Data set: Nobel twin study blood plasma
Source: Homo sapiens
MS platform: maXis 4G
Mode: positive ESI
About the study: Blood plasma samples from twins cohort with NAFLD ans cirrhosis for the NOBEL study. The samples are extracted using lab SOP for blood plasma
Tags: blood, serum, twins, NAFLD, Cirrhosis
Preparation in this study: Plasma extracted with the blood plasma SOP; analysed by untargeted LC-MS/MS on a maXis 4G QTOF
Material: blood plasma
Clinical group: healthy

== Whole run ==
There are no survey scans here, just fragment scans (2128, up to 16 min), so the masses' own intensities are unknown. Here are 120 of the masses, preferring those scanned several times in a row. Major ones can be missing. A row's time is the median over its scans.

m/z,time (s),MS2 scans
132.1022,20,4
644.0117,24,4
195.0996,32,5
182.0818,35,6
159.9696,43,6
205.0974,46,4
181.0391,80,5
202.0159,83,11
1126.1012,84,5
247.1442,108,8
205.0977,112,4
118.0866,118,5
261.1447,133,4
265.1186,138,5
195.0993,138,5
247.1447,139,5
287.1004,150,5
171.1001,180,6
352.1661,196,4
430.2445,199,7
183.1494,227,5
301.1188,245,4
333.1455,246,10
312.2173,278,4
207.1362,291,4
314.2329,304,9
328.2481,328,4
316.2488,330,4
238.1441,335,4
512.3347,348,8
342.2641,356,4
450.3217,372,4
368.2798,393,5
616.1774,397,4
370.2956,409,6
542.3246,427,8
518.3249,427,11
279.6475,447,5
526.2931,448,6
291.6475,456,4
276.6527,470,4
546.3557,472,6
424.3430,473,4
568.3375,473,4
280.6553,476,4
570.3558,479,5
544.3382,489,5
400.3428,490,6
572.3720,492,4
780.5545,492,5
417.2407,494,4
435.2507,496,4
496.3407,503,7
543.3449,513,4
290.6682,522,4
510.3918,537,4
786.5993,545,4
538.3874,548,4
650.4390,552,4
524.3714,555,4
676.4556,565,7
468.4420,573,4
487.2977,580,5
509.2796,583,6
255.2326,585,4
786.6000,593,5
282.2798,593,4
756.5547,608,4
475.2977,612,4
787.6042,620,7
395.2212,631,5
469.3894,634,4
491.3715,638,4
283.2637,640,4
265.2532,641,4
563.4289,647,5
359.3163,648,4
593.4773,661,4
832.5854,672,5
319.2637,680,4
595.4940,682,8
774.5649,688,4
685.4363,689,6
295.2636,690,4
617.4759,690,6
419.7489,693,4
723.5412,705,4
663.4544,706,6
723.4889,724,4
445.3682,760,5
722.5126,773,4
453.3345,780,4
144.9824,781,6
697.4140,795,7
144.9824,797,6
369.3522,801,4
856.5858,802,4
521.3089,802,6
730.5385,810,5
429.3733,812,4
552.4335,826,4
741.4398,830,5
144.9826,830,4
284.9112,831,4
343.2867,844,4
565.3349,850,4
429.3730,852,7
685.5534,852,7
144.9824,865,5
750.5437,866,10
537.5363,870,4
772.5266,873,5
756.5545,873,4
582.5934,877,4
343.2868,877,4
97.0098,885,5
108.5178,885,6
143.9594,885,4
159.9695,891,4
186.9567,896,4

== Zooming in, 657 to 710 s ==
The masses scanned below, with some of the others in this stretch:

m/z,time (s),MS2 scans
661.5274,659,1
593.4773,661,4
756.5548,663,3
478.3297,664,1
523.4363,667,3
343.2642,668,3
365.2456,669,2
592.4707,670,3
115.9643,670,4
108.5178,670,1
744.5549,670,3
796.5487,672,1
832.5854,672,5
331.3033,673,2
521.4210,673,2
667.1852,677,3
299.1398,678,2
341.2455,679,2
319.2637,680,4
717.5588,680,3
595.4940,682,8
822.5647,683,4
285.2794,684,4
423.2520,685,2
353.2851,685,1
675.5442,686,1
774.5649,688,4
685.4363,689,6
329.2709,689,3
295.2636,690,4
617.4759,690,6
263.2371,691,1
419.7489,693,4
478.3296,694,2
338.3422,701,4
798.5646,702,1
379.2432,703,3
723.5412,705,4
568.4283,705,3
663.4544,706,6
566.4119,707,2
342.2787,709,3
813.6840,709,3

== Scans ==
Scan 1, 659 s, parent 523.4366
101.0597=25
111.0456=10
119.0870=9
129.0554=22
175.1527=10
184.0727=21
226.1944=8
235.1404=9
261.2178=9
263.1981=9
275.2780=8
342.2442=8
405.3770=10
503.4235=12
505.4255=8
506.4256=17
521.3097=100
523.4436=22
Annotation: Ion formula probably C32H59O5+. A better scan would help confirm this. Much of the strong signal is not assigned to this ion.

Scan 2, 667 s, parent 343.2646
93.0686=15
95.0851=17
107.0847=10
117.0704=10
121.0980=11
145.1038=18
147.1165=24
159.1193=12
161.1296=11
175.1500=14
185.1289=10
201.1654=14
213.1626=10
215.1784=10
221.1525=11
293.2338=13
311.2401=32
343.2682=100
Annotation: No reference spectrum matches. Formula: undetermined. Fragments with one fitting formula: 147.1165 C11H15+, 117.0704 C9H9+, 95.0851 C7H11+.

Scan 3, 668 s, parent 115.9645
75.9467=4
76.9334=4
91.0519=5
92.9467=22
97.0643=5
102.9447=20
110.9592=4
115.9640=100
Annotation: Likely inorganic or metal-containing ion. Confidence 0.65.

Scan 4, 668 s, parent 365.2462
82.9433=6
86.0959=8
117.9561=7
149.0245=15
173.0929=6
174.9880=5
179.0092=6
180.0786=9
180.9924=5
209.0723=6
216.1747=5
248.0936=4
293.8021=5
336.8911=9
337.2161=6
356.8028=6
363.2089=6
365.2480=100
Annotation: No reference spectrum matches. Formula: undetermined. Mass differences fit C2H4 to 337.2161. Fragments with one fitting formula: 86.0959 C5H12N+.

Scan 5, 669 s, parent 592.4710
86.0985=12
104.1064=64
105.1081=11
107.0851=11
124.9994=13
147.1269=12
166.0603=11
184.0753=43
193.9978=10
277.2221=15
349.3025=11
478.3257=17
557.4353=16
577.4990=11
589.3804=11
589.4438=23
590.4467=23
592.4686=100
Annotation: Ion formula probably C32H67NO6P+.

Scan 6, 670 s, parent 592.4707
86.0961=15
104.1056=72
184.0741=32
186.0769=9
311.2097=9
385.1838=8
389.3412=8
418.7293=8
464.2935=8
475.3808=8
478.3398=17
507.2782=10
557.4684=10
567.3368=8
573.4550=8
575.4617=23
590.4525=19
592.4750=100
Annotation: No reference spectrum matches. Formula: undetermined. Fragments with one fitting formula: 86.0961 C5H12N+.

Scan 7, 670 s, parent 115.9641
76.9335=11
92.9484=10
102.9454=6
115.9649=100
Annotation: Likely inorganic or metal-containing ion. A better scan would help confirm this. Confidence 0.78.

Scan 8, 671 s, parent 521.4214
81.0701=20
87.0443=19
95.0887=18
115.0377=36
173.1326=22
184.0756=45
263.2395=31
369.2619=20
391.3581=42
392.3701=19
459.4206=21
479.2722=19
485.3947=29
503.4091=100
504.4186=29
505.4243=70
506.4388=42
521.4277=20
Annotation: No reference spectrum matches. Formula: undetermined. Fragments with one fitting formula: 173.1326 C13H17+, 87.0443 C4H7O2+, 81.0701 C6H9+.

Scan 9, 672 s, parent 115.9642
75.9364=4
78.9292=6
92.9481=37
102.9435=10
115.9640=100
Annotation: Likely inorganic or metal-containing ion. Confidence 0.65.

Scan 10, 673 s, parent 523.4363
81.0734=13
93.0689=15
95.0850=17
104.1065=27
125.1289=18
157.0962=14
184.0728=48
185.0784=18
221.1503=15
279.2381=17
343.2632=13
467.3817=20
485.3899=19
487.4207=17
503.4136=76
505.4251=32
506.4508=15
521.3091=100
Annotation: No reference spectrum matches. Formula: undetermined. Mass differences fit H2O to 505.4251. Fragments with one fitting formula: 104.1065 C5H14NO+, 95.0850 C7H11+.

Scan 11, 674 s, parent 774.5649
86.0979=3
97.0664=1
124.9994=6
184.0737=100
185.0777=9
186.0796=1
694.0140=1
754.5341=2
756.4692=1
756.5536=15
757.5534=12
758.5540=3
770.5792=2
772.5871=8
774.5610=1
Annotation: A weak lead: PC 34:2;O, C42H80NO9P, [M+H]+. A better scan would help confirm this. Confidence 0.69.
Assigned peaks:
  124.9994: C2H6O4P+
  184.0737: C5H15NO4P+
  756.5536: C42H79NO8P+ loss of H2O
  774.5610: C42H81NO9P+ precursor

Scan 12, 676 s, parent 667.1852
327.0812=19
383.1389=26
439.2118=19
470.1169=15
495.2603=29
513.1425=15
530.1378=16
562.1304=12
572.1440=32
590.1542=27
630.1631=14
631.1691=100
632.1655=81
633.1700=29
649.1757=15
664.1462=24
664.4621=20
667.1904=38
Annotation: Ion formula probably C28H36NaO17+. A better scan would help confirm this.

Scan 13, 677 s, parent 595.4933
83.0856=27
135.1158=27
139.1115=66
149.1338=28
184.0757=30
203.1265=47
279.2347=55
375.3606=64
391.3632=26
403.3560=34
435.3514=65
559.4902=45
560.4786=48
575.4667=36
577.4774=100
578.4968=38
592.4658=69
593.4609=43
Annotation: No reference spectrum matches. Formula: undetermined. Fragments with one fitting formula: 83.0856 C6H11+.

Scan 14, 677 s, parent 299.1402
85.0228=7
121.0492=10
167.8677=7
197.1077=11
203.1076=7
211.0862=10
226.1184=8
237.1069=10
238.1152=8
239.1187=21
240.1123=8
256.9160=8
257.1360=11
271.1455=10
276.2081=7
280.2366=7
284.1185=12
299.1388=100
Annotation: Ion formula probably C17H19N2O3+. A better scan would help confirm this.

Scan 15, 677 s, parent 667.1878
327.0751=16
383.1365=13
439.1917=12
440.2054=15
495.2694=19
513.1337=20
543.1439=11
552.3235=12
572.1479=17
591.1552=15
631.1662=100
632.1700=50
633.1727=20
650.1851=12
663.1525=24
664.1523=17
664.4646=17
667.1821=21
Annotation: Ion formula probably C28H36NaO17+. A better scan would help confirm this. Confidence 0.80.
Assigned peaks:
  440.2054: C22H32O9+•
  650.1851: C28H35NaO16+•
  667.1821: C28H36NaO17+ precursor

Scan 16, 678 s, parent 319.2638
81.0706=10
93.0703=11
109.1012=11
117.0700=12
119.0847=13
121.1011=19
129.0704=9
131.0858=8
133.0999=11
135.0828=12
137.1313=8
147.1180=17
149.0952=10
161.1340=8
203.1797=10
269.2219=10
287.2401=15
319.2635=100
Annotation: The ion is C21H35O2+.

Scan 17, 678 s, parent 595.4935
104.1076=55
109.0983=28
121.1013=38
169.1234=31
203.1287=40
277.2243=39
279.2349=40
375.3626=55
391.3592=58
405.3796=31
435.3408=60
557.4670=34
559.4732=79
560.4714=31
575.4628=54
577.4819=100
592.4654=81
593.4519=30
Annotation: Ion formula probably C36H67O6+.

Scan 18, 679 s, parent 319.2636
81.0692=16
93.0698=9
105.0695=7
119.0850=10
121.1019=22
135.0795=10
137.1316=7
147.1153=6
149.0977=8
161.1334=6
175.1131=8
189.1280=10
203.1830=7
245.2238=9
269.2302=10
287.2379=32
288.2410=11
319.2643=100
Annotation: A weak lead: FA 20:4 methyl ester, C21H34O2, [M+H]+. A better scan would help confirm this. Confidence 0.68.
Assigned peaks:
  81.0692: C6H9+
  93.0698: C7H9+
  105.0695: C8H9+
  119.0850: C9H11+
  121.1019: C9H13+ loss of C12H22O2
  161.1334: C12H17+ loss of C9H18O2
  175.1131: C12H15O+ loss of C9H20O
  189.1280: C13H17O+ loss of C8H18O
  287.2379: C20H31O+ loss of CH4O
  319.2643: C21H35O2+ precursor

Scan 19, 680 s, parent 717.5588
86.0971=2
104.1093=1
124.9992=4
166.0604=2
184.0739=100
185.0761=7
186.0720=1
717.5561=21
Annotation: Ion formula probably C39H78N2O7P+.
Assigned peaks:
  184.0739: C5H15NO4P+
  717.5561: C39H78N2O7P+ precursor

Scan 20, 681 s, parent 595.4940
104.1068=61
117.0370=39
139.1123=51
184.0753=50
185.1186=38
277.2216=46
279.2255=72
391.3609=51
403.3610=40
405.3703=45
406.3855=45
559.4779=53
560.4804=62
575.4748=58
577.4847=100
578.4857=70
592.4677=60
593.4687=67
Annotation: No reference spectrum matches. Formula: undetermined. Mass differences fit H2O to 577.4847. Fragments with one fitting formula: 139.1123 C9H15O+, 104.1068 C5H14NO+.

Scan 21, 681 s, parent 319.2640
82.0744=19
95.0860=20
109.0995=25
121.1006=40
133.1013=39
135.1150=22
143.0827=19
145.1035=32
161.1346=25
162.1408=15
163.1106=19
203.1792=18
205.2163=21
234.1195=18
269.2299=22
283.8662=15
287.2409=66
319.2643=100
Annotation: The ion is C21H35O2+. Much of the strong signal is not assigned to this ion.

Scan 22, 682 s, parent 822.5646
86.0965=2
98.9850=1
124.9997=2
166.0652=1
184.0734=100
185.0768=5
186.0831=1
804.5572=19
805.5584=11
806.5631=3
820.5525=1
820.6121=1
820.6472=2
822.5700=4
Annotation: Likely the lipid PC 38:6;O (C46H80NO9P, [M+H]+). Confidence 0.90.
Assigned peaks:
  184.0734: C5H15NO4P+
  804.5572: C46H79NO8P+ loss of H2O
  822.5700: C46H81NO9P+ precursor

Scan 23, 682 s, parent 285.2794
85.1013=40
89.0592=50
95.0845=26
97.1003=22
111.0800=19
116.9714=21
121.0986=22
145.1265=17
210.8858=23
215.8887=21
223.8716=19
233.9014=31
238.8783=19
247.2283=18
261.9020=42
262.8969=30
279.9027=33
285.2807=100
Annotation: The ion is C18H37O2+. Much of the strong signal is not assigned to this ion.

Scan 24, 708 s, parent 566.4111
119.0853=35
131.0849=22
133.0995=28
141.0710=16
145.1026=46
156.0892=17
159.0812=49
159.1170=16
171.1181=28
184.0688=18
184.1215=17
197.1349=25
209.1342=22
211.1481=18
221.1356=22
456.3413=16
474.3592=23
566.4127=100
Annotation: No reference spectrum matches. Formula: undetermined. Fragments with one fitting formula: 159.1170 C12H15+, 119.0853 C9H11+.

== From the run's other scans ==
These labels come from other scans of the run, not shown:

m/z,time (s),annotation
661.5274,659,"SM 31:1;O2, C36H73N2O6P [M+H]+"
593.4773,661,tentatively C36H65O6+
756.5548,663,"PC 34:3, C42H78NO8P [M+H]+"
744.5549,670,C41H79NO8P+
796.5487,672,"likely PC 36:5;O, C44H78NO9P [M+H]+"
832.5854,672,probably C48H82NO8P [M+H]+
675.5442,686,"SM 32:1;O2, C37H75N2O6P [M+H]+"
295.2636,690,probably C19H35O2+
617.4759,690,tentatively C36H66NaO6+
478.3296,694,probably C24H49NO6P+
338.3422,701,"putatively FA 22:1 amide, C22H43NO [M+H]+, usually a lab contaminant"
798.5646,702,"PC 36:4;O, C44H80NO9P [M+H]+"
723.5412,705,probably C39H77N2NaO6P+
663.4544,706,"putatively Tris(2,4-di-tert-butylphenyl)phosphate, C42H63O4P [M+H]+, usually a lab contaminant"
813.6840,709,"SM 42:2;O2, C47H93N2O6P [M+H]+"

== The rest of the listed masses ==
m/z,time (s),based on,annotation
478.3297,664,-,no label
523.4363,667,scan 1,tentatively C32H59O5+ (the spectrum may be mixed)
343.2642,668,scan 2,no label
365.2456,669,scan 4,no label
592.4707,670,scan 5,tentatively C32H67NO6P+
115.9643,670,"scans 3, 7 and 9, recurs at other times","probably an inorganic or metal-containing ion (perhaps background, or a peak's tail)"
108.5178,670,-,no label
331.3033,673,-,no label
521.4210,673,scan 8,no label
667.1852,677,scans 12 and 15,tentatively C28H36NaO17+
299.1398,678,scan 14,tentatively C17H19N2O3+
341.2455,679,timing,probably [M+Na]+ of the molecule that gives 319.2637 (tentatively FA 20:4 methyl ester)
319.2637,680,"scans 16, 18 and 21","tentatively FA 20:4 methyl ester, C21H34O2 [M+H]+"
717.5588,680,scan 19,tentatively C39H78N2O7P+
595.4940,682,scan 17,tentatively C36H67O6+
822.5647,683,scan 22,"likely PC 38:6;O, C46H80NO9P [M+H]+"
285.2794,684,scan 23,probably C18H37O2+ (the spectrum may be mixed)
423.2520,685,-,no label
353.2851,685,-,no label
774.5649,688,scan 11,"tentatively PC 34:2;O, C42H80NO9P [M+H]+"
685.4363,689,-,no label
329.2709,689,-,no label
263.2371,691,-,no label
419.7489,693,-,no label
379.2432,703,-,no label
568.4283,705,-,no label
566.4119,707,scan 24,no label
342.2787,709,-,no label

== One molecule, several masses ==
- At 680 s, 2 masses probably come from one molecule, tentatively FA 20:4 methyl ester (C21H34O2): 319.2637 [M+H]+ and 341.2455 [M+Na]+.